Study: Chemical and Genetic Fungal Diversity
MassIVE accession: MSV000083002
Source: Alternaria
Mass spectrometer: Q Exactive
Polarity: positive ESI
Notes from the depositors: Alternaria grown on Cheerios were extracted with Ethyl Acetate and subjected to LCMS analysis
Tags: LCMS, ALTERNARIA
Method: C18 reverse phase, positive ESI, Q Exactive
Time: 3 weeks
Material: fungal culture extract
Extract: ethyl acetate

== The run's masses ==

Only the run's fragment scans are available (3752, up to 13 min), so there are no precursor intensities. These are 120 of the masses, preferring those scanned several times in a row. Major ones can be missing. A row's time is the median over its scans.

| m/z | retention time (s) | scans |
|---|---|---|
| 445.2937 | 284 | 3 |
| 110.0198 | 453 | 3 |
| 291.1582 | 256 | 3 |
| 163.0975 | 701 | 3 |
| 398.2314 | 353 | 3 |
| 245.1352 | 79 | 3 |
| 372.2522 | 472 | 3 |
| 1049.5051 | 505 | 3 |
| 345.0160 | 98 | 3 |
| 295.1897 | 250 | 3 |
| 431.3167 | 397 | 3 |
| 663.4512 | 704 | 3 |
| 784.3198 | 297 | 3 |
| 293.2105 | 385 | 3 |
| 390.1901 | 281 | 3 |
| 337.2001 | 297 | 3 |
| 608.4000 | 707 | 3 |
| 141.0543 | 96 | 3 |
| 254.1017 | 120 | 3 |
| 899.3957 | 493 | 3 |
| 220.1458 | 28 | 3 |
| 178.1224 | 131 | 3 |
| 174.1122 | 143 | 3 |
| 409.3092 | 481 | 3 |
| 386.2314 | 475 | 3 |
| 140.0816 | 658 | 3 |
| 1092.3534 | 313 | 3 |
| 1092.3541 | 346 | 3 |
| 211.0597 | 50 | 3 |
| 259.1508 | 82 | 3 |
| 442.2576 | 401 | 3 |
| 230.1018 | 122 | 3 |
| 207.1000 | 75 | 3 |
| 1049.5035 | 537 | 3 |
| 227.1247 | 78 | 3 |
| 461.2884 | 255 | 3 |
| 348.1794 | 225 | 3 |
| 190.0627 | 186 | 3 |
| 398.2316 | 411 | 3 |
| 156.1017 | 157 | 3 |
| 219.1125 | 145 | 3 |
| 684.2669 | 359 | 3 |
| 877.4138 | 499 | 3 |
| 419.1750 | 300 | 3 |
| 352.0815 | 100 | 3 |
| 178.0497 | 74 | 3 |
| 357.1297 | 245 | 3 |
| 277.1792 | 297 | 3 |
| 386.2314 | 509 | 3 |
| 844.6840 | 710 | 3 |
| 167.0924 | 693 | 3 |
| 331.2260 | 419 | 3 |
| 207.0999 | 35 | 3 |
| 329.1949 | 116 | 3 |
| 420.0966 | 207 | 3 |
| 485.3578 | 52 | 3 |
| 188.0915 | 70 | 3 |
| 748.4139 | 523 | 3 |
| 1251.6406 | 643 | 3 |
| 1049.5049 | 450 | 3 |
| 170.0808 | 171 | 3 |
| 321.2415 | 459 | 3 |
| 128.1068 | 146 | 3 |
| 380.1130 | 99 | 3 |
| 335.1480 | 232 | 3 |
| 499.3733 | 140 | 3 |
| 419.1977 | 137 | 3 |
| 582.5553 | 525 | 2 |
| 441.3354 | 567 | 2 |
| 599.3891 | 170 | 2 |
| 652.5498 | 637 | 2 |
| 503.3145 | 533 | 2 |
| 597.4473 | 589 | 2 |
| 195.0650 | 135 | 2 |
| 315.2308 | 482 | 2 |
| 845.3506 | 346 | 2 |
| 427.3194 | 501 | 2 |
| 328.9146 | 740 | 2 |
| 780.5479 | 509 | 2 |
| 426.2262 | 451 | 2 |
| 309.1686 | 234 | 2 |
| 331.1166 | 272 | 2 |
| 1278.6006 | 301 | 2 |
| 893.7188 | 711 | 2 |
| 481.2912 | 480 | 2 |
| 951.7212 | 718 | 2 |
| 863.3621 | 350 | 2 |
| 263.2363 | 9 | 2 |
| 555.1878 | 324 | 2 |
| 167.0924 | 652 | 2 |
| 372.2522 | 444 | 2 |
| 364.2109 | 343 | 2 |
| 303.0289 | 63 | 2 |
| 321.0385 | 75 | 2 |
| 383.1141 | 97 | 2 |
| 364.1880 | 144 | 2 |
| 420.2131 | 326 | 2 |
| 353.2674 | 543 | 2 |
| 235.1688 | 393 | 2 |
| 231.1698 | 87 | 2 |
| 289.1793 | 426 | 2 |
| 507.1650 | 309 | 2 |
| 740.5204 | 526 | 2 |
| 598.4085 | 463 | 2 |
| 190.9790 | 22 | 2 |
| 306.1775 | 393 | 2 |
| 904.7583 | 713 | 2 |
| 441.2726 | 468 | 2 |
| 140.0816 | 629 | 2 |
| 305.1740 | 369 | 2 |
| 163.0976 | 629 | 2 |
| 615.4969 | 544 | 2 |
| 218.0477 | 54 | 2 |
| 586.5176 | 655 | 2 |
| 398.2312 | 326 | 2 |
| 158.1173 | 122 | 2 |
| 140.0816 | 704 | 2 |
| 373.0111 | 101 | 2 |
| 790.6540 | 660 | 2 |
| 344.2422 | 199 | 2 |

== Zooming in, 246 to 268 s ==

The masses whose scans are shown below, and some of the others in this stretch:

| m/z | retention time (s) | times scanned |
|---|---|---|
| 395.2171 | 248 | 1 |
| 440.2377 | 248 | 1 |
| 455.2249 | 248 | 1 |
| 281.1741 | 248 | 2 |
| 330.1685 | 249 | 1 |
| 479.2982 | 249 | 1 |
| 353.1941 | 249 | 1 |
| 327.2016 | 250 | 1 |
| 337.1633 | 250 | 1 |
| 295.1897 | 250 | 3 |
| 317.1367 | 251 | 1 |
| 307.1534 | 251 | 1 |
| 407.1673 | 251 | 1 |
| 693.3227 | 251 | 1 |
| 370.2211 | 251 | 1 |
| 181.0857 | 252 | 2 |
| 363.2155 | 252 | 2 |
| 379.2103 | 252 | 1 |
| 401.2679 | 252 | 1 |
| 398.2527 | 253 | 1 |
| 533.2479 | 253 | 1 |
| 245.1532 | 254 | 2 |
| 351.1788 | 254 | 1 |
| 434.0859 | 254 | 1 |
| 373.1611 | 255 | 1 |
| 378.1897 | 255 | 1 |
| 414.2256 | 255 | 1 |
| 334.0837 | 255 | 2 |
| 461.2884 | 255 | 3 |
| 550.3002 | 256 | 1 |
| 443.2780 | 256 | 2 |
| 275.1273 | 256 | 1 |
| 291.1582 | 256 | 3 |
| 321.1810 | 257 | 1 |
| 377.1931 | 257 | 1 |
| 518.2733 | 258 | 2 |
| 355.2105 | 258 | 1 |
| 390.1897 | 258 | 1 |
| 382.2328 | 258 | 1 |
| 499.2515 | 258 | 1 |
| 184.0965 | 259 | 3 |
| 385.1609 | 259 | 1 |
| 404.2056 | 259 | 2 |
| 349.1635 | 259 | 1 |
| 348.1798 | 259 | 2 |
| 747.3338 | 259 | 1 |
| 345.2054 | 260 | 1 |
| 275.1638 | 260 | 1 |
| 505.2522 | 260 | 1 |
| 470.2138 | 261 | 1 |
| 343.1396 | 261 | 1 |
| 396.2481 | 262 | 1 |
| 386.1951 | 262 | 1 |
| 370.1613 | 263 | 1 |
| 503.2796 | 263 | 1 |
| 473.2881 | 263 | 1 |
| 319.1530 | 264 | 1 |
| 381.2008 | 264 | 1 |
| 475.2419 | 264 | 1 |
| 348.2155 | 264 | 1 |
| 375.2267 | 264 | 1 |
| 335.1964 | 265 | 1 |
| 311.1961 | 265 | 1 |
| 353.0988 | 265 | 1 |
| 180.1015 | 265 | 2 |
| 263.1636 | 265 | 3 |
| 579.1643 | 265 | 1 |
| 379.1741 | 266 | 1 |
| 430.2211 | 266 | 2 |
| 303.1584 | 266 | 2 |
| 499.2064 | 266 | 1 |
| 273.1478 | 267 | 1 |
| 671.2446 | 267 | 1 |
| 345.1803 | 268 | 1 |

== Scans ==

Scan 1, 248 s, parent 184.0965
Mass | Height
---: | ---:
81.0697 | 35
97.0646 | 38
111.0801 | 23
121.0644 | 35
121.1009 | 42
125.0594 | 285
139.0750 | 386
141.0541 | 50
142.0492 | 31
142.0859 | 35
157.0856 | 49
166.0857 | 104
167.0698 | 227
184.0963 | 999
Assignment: C9H14NO3+; most likely C9H13NO3 as [M+H]+. No structure assigned.
Chance of each structure for C9H13NO3 [M+H]+:
  3-Aipta, CC(=O)C1=C(O)C(C(C)C)NC1=O: 0.15
  other: 0.85
Assigned peaks:
  184.0963 C9H14NO3+ precursor
  167.0698 C9H11O3+ (loss of NH3)
  166.0857 C9H12NO2+ (loss of H2O)
  157.0856 C8H13O3+ (loss of HCN)
  142.0859 C7H12NO2+ (loss of C2H2O)
  142.0492 C6H8NO3+ (loss of C3H6)
  141.0541 C7H9O3+ (loss of C2H5N)
  139.0750 C8H11O2+ (loss of CH3NO)
  125.0594 C7H9O2+ (loss of C2H5NO)
  121.0644 C8H9O+ (loss of CH5NO2)
  111.0801 C7H11O+ (loss of C2H3NO2)
  97.0646 C6H9O+ (loss of C3H5NO2)
  81.0697 C6H9+

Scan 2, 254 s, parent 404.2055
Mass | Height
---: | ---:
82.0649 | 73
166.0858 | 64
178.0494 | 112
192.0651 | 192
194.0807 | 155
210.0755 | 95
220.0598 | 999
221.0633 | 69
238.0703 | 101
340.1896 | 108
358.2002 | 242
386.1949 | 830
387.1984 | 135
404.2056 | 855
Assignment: C22H30NO6+; most likely C22H29NO6 as [M+H]+. No structure assigned.
Assigned peaks:
  404.2056 C22H30NO6+ precursor
  386.1949 C22H28NO5+ (loss of H2O)
  358.2002 C21H28NO4+ (loss of CH2O2)
  340.1896 C21H26NO3+ (loss of CH2O2 + H2O)
  238.0703 C11H12NO5+
  220.0598 C11H10NO4+
  210.0755 C10H12NO4+
  194.0807 C10H12NO3+
  192.0651 C10H10NO3+
  178.0494 C9H8NO3+
  166.0858 C9H12NO2+
  82.0649 C5H8N+

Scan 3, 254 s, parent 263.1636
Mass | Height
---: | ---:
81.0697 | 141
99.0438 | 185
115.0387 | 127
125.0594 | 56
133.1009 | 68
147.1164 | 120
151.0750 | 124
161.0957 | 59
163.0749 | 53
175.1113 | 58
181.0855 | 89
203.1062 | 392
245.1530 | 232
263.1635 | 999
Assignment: C16H23O3+; most likely C16H22O3 as [M+H]+. No structure assigned.
Assigned peaks:
  263.1635 C16H23O3+ precursor
  245.1530 C16H21O2+ (loss of H2O)
  203.1062 C13H15O2+ (loss of C3H8O)
  181.0855 C10H13O3+ (loss of C6H10)
  175.1113 C12H15O+ (loss of C4H8O2)
  163.0749 C10H11O2+
  161.0957 C11H13O+
  151.0750 C9H11O2+
  147.1164 C11H15+
  133.1009 C10H13+
  125.0594 C7H9O2+
  115.0387 C5H7O3+
  99.0438 C5H7O2+
  81.0697 C6H9+

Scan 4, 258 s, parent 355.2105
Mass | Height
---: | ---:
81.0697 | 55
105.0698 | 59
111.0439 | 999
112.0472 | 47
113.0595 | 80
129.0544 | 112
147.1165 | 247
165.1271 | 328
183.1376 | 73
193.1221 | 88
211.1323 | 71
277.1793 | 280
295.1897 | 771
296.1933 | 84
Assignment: C19H31O6+; most likely C19H30O6 as [M+H]+. No structure assigned.
Assigned peaks:
  295.1897 C17H27O4+ (loss of C2H4O2)
  277.1793 C17H25O3+ (loss of C2H6O3)
  211.1323 C12H19O3+
  193.1221 C12H17O2+
  183.1376 C11H19O2+
  165.1271 C11H17O+
  147.1165 C11H15+
  129.0544 C6H9O3+
  113.0595 C6H9O2+
  111.0439 C6H7O2+
  105.0698 C8H9+
  81.0697 C6H9+

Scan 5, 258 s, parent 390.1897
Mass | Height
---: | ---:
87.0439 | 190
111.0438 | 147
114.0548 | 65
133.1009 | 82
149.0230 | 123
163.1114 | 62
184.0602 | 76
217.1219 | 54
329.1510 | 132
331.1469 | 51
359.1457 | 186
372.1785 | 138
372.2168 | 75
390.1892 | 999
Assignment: C21H28NO6+; most likely C21H27NO6 as [M+H]+. No structure assigned.
Assigned peaks:
  390.1892 C21H28NO6+ precursor
  217.1219 C14H17O2+
  184.0602 C8H10NO4+
  163.1114 C11H15O+
  149.0230 C8H5O3+
  133.1009 C10H13+
  114.0548 C5H8NO2+
  111.0438 C6H7O2+
  87.0439 C4H7O2+

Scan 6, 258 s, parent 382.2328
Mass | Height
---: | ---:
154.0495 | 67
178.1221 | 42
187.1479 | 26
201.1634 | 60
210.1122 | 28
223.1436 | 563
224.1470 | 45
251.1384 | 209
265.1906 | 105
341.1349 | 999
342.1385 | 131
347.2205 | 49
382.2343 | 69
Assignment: Ion formula probably C19H32N3O5+. This ion alone may not settle the call. Much of the strong signal is not assigned to this ion.

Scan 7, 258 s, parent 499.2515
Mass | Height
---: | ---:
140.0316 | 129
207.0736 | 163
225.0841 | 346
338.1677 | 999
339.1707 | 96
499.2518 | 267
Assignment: Ion formula probably C24H36N4NaO6+.
Assigned peaks:
  499.2518 C24H36N4NaO6+ precursor
  338.1677 C14H25N3NaO5+
  225.0841 C8H14N2NaO4+
  207.0736 C8H12N2NaO3+
  140.0316 C4H7NNaO3+

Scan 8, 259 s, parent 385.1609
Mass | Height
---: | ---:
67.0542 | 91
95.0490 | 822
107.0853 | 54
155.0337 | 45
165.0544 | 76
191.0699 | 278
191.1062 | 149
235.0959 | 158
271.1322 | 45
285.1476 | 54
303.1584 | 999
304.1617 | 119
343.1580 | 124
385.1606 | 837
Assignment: C20H26NaO6+; most likely C20H26O6 as [M+Na]+. No structure assigned.
Assigned peaks:
  385.1606 C20H26NaO6+ precursor
  303.1584 C18H23O4+ (loss of C2H3NaO2)
  285.1476 C18H21O3+
  271.1322 C17H19O3+
  235.0959 C13H15O4+
  191.1062 C12H15O2+
  191.0699 C11H11O3+
  165.0544 C9H9O3+
  155.0337 C7H7O4+
  107.0853 C8H11+
  95.0490 C6H7O+
  67.0542 C5H7+

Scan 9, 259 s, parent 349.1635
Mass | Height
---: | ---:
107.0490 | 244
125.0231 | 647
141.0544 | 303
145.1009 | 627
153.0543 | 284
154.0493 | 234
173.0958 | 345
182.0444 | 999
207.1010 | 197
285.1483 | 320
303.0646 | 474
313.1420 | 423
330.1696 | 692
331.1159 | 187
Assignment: C19H25O6+; most likely C19H24O6 as [M+H]+. No structure assigned.
Assigned peaks:
  313.1420 C19H21O4+ (loss of 2 H2O)
  285.1483 C18H21O3+ (loss of CH2O2 + H2O)
  207.1010 C12H15O3+
  173.0958 C12H13O+
  153.0543 C8H9O3+
  145.1009 C11H13+
  141.0544 C7H9O3+
  125.0231 C6H5O3+
  107.0490 C7H7O+

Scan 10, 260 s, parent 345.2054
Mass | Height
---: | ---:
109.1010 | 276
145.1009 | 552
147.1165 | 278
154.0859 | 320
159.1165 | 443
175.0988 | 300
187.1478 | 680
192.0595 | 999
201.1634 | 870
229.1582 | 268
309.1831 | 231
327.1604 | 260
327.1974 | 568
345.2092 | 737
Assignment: Small ions: 159.1165 C12H15+, 154.0859 C8H12NO2+, 147.1165 C11H15+, 145.1009 C11H13+, 109.1010 C8H13+. No confident formula. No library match.

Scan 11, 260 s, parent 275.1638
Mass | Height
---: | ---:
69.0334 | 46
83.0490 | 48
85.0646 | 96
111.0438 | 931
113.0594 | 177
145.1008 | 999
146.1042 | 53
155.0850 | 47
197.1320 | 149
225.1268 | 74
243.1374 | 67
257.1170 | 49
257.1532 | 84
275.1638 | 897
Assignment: The ion is C17H23O3+.
Assigned peaks:
  275.1638 C17H23O3+ precursor
  257.1532 C17H21O2+ (loss of H2O)
  243.1374 C16H19O2+ (loss of CH4O)
  225.1268 C16H17O+
  197.1320 C15H17+ (loss of C2H6O3)
  155.0850 C12H11+
  145.1008 C11H13+
  113.0594 C6H9O2+
  111.0438 C6H7O2+
  85.0646 C5H9O+
  83.0490 C5H7O+
  69.0334 C4H5O+

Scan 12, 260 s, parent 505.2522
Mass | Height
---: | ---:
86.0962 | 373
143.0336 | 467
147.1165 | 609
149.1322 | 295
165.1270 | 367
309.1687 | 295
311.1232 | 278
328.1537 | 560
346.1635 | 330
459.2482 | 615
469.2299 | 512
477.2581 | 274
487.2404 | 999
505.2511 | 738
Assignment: C26H37N2O8+; most likely C26H36N2O8 as [M+H]+. No structure assigned. This scan alone may not settle the call.
Assigned peaks:
  505.2511 C26H37N2O8+ precursor
  477.2581 C25H37N2O7+ (loss of CO)
  459.2482 C25H35N2O6+ (loss of CH2O2)
  346.1635 C19H24NO5+
  328.1537 C19H22NO4+
  311.1232 C14H19N2O6+
  309.1687 C17H25O5+
  165.1270 C11H17O+
  149.1322 C11H17+
  147.1165 C11H15+
  143.0336 C6H7O4+
  86.0962 C5H12N+

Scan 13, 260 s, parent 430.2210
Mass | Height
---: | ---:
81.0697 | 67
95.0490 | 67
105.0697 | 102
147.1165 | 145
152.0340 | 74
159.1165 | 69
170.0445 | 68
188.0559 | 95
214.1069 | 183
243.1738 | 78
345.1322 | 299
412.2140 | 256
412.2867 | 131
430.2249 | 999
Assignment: Small ions: 170.0445 C7H8NO4+, 159.1165 C12H15+, 147.1165 C11H15+, 105.0697 C8H9+, 95.0490 C6H7O+, 81.0697 C6H9+. No confident formula. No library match.

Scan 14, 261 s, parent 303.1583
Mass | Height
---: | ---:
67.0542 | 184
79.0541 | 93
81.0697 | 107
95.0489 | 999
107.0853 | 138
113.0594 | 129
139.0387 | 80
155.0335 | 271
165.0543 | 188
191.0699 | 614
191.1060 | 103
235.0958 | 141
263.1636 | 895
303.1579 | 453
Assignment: The ion is C18H23O4+.
Assigned peaks:
  303.1579 C18H23O4+ precursor
  235.0958 C13H15O4+ (loss of C5H8)
  191.1060 C12H15O2+
  191.0699 C11H11O3+
  165.0543 C9H9O3+
  155.0335 C7H7O4+
  139.0387 C7H7O3+
  113.0594 C6H9O2+
  107.0853 C8H11+
  95.0489 C6H7O+
  81.0697 C6H9+
  79.0541 C6H7+
  67.0542 C5H7+

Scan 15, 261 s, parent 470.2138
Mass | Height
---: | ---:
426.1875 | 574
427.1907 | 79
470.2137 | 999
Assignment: C24H33NNaO7+; most likely C24H33NO7 as [M+Na]+. No structure assigned.
Assigned peaks:
  470.2137 C24H33NNaO7+ precursor
  426.1875 C22H29NNaO6+ (loss of C2H4O)

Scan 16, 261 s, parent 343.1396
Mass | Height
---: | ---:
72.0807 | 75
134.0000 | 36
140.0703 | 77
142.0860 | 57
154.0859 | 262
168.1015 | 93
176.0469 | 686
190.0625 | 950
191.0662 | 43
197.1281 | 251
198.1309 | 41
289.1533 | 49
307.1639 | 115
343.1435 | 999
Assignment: Losses from the precursor: HCl to 307.1639. Small ions: 154.0859 C8H12NO2+, 142.0860 C7H12NO2+, 140.0703 C7H10NO2+, 72.0807 C4H10N+. Formula candidates: C17H19N4O4+ 0.31. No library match.

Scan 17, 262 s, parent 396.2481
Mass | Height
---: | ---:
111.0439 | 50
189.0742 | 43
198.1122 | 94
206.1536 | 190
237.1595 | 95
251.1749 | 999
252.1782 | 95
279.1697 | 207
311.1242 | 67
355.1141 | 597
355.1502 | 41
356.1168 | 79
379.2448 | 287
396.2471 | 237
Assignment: Ion formula probably C20H34N3O5+.
Assigned peaks:
  396.2471 C20H34N3O5+ precursor
  379.2448 C20H33N3O4+•
  279.1697 C15H23N2O3+
  251.1749 C14H23N2O2+
  237.1595 C13H21N2O2+
  206.1536 C13H20NO+
  198.1122 C10H16NO3+
  111.0439 C6H7O2+

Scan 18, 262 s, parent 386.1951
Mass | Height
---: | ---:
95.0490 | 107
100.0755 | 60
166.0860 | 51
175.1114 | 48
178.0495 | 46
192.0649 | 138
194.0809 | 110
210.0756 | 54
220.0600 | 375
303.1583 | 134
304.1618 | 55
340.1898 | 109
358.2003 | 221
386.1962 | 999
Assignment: Elutes with scan 2, and the two masses fit one molecule, C22H29NO6, as [M+H]+ there and [M+H-H2O]+ here. The ion is then C22H28NO5+.
Assigned peaks:
  386.1962 C22H28NO5+ precursor
  358.2003 C21H28NO4+ (loss of CO)
  340.1898 C21H26NO3+ (loss of CH2O2)
  303.1583 C18H23O4+ (loss of C4H5NO)
  220.0600 C11H10NO4+
  210.0756 C10H12NO4+
  194.0809 C10H12NO3+
  192.0649 C10H10NO3+
  178.0495 C9H8NO3+
  175.1114 C12H15O+
  166.0860 C9H12NO2+
  100.0755 C5H10NO+
  95.0490 C6H7O+

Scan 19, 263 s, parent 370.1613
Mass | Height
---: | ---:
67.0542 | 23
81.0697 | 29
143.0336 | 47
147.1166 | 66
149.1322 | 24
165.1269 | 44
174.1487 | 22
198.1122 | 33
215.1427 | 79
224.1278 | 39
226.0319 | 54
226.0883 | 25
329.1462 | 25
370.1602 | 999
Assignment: C19H25NNaO5+; most likely C19H25NO5 as [M+Na]+. No structure assigned. This ion alone may not settle the call.
Assigned peaks:
  370.1602 C19H25NNaO5+ precursor
  224.1278 C12H18NO3+
  215.1427 C15H19O+
  198.1122 C10H16NO3+
  174.1487 C9H20NO2+
  165.1269 C11H17O+
  149.1322 C11H17+
  147.1166 C11H15+
  143.0336 C6H7O4+
  81.0697 C6H9+
  67.0542 C5H7+

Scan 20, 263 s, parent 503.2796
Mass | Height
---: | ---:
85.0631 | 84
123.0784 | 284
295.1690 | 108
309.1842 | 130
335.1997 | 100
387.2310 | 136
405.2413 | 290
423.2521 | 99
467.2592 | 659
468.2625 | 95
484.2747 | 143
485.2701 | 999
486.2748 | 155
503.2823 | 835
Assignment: Losses from the precursor: H2O to 485.2701, 2 H2O to 467.2592. No confident formula. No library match.

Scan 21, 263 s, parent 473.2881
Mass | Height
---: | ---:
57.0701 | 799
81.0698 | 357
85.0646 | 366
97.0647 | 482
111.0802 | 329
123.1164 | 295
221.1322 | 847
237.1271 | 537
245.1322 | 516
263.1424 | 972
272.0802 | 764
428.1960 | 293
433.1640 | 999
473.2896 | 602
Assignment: C28H41O6+; most likely C28H40O6 as [M+H]+. No structure assigned.
Assigned peaks:
  473.2896 C28H41O6+ precursor
  245.1322 C19H17+
  237.1271 C17H17O+
  221.1322 C17H17+
  123.1164 C9H15+
  111.0802 C7H11O+
  97.0647 C6H9O+
  85.0646 C5H9O+
  81.0698 C6H9+
  57.0701 C4H9+

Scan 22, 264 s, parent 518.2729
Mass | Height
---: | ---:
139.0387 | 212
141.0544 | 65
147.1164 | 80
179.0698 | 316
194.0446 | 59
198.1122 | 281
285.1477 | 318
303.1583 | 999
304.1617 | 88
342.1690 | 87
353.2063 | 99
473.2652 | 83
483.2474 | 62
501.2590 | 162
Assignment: Ion formula probably C28H40NO8+.
Assigned peaks:
  342.1690 C20H24NO4+
  303.1583 C18H23O4+
  285.1477 C18H21O3+
  198.1122 C10H16NO3+
  194.0446 C9H8NO4+
  179.0698 C10H11O3+
  147.1164 C11H15+
  141.0544 C7H9O3+
  139.0387 C7H7O3+

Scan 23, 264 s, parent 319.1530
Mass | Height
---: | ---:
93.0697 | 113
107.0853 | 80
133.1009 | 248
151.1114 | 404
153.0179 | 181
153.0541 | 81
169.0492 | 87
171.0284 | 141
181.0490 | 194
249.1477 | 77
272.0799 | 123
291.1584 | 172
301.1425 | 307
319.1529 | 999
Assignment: The ion is C18H23O5+.
Assigned peaks:
  319.1529 C18H23O5+ precursor
  301.1425 C18H21O4+ (loss of H2O)
  291.1584 C17H23O4+ (loss of CO)
  249.1477 C15H21O3+ (loss of C3H2O2)
  181.0490 C9H9O4+
  171.0284 C7H7O5+
  169.0492 C8H9O4+
  153.0541 C8H9O3+
  153.0179 C7H5O4+
  151.1114 C10H15O+
  133.1009 C10H13+
  107.0853 C8H11+
  93.0697 C7H9+

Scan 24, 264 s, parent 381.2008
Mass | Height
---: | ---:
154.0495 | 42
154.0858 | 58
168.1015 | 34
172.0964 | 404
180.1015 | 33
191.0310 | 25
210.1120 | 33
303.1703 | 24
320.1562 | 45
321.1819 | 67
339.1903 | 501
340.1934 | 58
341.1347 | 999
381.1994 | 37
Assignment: Ion formula probably C19H29N2O6+. This scan alone may not settle the call. Much of the strong signal is not assigned to this ion.

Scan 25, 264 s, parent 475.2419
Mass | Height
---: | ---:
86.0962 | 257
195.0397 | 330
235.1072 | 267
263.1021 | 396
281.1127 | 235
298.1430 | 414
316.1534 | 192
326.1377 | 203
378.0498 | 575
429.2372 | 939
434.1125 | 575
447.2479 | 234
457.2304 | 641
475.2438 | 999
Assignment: C25H35N2O7+; most likely C25H34N2O7 as [M+H]+. No structure assigned.
Assigned peaks:
  475.2438 C25H35N2O7+ precursor
  447.2479 C24H35N2O6+ (loss of CO)
  429.2372 C24H33N2O5+ (loss of CH2O2)
  326.1377 C19H20NO4+
  316.1534 C18H22NO4+
  298.1430 C18H20NO3+
  281.1127 C13H17N2O5+
  263.1021 C13H15N2O4+
  235.1072 C12H15N2O3+
  195.0397 C8H7N2O4+
  86.0962 C5H12N+

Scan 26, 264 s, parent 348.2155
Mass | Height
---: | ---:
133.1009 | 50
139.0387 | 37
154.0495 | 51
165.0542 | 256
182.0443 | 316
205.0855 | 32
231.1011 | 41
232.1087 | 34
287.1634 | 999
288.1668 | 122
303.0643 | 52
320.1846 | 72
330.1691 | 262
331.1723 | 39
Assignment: Small ions: 154.0495 C7H8NO3+, 133.1009 C10H13+. Formula candidates: C20H30NO4+ 0.39. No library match.

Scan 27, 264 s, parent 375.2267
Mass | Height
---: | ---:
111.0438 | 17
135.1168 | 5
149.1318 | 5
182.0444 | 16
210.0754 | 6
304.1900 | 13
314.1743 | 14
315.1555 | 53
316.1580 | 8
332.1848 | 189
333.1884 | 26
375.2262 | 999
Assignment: Ion formula probably C21H31N2O4+. This ion alone may not settle the call.
Assigned peaks:
  375.2262 C21H31N2O4+ precursor
  332.1848 C19H26NO4+ (loss of C2H5N)
  314.1743 C19H24NO3+ (loss of C2H7NO)
  304.1900 C18H26NO3+ (loss of C3H5NO)
  182.0444 C8H8NO4+
  111.0438 C6H7O2+

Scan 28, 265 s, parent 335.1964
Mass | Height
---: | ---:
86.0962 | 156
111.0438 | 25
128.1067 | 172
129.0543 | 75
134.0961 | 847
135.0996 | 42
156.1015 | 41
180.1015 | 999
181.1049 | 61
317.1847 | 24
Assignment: C18H27N2O4+; most likely C18H26N2O4 as [M+H]+. No structure assigned.
Chance of each structure for C18H26N2O4 [M+H]+:
  Simplicilliumtide H, CCC(C)C(NC(C)=O)C(=O)N(C)C(Cc1ccccc1)C(=O)O: 0.24
  CC(=O)NC(CC(C)C)C(=O)N(C)C(Cc1ccccc1)C(=O)O (in silico): 0.06
  other: 0.70
Assigned peaks:
  180.1015 C10H14NO2+
  156.1015 C8H14NO2+
  134.0961 C9H12N+
  129.0543 C6H9O3+
  128.1067 C7H14NO+
  86.0962 C5H12N+

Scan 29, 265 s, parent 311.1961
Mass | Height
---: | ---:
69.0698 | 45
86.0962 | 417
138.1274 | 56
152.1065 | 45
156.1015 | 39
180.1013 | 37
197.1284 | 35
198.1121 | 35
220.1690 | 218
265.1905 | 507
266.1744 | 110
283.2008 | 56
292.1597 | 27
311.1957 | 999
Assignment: Ion formula probably C16H27N2O4+. This scan alone may not settle the call.
Assigned peaks:
  311.1957 C16H27N2O4+ precursor
  283.2008 C15H27N2O3+ (loss of CO)
  266.1744 C15H24NO3+ (loss of CH3NO)
  265.1905 C15H25N2O2+ (loss of CH2O2)
  220.1690 C14H22NO+ (loss of C2H5NO3)
  198.1121 C10H16NO3+
  197.1284 C10H17N2O2+
  180.1013 C10H14NO2+
  156.1015 C8H14NO2+
  152.1065 C9H14NO+
  138.1274 C9H16N+
  86.0962 C5H12N+
  69.0698 C5H9+

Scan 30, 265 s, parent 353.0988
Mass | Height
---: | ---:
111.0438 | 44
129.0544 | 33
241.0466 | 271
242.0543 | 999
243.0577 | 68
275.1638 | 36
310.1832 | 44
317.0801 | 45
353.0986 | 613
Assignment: C18H18NaO6+; most likely C18H18O6 as [M+Na]+. No structure assigned.
Assigned peaks:
  353.0986 C18H18NaO6+ precursor
  242.0543 C12H11NaO4+•
  241.0466 C12H10NaO4+
  111.0438 C6H7O2+

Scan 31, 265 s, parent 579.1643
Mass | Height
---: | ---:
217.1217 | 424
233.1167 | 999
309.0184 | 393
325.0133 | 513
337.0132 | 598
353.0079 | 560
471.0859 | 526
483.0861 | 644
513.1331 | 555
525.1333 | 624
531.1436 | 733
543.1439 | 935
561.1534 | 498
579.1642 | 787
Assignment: Losses from the precursor: H2O to 561.1534, 2 H2O to 543.1439, 3 H2O to 525.1333. Formula candidates: C29H32NaO9S+ 0.54; C34H27O9+ 0.46. The first would be C29H32O9S as [M+Na]+. Under C29H32NaO9S+: assigned product ions: 561.1534 C29H30NaO8S+, 531.1436 C28H28NaO7S+, 353.0079 C16H10NaO6S+, 337.0132 C16H10NaO5S+, 325.0133 C15H10NaO5S+, 233.1167 C14H17O3+, 217.1217 C14H17O2+. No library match.

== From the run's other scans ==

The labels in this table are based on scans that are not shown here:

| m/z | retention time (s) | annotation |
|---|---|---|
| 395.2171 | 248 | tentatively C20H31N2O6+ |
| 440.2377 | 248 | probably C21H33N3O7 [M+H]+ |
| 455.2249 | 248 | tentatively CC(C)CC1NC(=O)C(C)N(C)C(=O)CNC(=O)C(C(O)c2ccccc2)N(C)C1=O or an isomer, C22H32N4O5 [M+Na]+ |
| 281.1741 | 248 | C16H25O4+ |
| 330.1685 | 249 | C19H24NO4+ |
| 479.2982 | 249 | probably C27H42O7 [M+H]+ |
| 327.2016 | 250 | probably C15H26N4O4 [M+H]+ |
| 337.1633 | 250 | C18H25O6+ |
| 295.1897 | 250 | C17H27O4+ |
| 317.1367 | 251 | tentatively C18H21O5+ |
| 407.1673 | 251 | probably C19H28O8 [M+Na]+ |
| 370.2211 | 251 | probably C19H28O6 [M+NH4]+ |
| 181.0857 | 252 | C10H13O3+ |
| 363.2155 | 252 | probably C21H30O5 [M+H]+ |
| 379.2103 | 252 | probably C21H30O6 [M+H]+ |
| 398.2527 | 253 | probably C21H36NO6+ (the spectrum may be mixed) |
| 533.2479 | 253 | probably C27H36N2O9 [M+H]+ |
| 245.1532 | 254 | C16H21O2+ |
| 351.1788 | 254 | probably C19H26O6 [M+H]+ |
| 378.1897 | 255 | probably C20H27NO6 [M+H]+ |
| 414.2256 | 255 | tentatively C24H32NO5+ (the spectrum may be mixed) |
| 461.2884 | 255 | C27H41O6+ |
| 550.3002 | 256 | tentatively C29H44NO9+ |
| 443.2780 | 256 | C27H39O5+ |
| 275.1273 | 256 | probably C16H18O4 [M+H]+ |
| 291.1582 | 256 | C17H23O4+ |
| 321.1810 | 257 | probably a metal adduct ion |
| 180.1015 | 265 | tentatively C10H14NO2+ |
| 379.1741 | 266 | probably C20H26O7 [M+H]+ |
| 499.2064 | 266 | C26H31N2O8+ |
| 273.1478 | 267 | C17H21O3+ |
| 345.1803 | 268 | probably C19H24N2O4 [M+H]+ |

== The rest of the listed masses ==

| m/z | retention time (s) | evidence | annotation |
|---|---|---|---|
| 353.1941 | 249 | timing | probably [M+H]+ of the molecule that gives 370.2211 (C19H28O6) |
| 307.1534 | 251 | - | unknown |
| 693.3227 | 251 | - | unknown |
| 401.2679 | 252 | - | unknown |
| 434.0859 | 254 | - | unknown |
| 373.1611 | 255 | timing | probably [M+Na]+ of the molecule that gives 351.1788 (C19H26O6) |
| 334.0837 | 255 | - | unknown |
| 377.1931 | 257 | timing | probably [M+Na]+ of the molecule that gives 355.2105 (C19H30O6) |
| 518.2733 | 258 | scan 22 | tentatively C28H40NO8+ |
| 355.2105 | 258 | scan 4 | probably C19H30O6 [M+H]+ |
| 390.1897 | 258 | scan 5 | probably C21H27NO6 [M+H]+ |
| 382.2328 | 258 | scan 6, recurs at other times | tentatively C19H32N3O5+ (the spectrum may be mixed) (perhaps background, or a peak's tail) |
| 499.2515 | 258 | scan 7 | tentatively C24H36N4NaO6+ |
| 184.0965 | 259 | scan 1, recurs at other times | probably C9H13NO3 [M+H]+ (perhaps background, or a peak's tail) |
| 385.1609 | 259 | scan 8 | probably C20H26O6 [M+Na]+ |
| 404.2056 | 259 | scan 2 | probably C22H29NO6 [M+H]+ |
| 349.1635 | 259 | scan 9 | probably C19H24O6 [M+H]+ |
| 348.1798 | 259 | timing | probably [M+H]+ of the molecule that gives 370.1613 (C19H25NO5) |
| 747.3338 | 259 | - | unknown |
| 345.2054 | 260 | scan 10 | unknown |
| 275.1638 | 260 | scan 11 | C17H23O3+ |
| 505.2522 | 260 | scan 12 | probably C26H36N2O8 [M+H]+ |
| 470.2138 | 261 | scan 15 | probably C24H33NO7 [M+Na]+ |
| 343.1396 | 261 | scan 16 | unknown |
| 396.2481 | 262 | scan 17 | tentatively C20H34N3O5+ |
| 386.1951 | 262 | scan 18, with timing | probably [M+H-H2O]+ of the molecule that gives 404.2056 (C22H29NO6) |
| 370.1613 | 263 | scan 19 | probably C19H25NO5 [M+Na]+ |
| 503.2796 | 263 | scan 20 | unknown |
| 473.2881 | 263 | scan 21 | probably C28H40O6 [M+H]+ |
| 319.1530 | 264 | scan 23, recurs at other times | C18H23O5+ (perhaps background, or a peak's tail) |
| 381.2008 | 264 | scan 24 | tentatively C19H29N2O6+ (the spectrum may be mixed) |
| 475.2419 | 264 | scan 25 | probably C25H34N2O7 [M+H]+ |
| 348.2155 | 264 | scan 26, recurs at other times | unknown (perhaps background, or a peak's tail) |
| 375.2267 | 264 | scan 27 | tentatively C21H31N2O4+ |
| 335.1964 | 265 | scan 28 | probably C18H26N2O4 [M+H]+ |
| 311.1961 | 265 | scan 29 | tentatively C16H27N2O4+ |
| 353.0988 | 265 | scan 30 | probably C18H18O6 [M+Na]+ |
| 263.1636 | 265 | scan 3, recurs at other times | probably C16H22O3 [M+H]+ (perhaps background, or a peak's tail) |
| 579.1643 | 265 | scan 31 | unknown |
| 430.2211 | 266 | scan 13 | unknown |
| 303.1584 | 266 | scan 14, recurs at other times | C18H23O4+ (perhaps background, or a peak's tail) |
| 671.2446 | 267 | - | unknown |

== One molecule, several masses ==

- At 251 s, 2 masses probably come from one molecule, C19H28O6: 370.2211 [M+NH4]+ and 353.1941 [M+H]+.
- At 254 s, 2 masses probably come from one molecule, C19H26O6: 351.1788 [M+H]+ and 373.1611 [M+Na]+.
- At 258 s, 2 masses probably come from one molecule, C19H30O6: 355.2105 [M+H]+ and 377.1931 [M+Na]+.
- At 259 s, 2 masses probably come from one molecule, C22H29NO6: 404.2056 [M+H]+ and 386.1951 [M+H-H2O]+.
- At 263 s, 2 masses probably come from one molecule, C19H25NO5: 370.1613 [M+Na]+ and 348.1798 [M+H]+.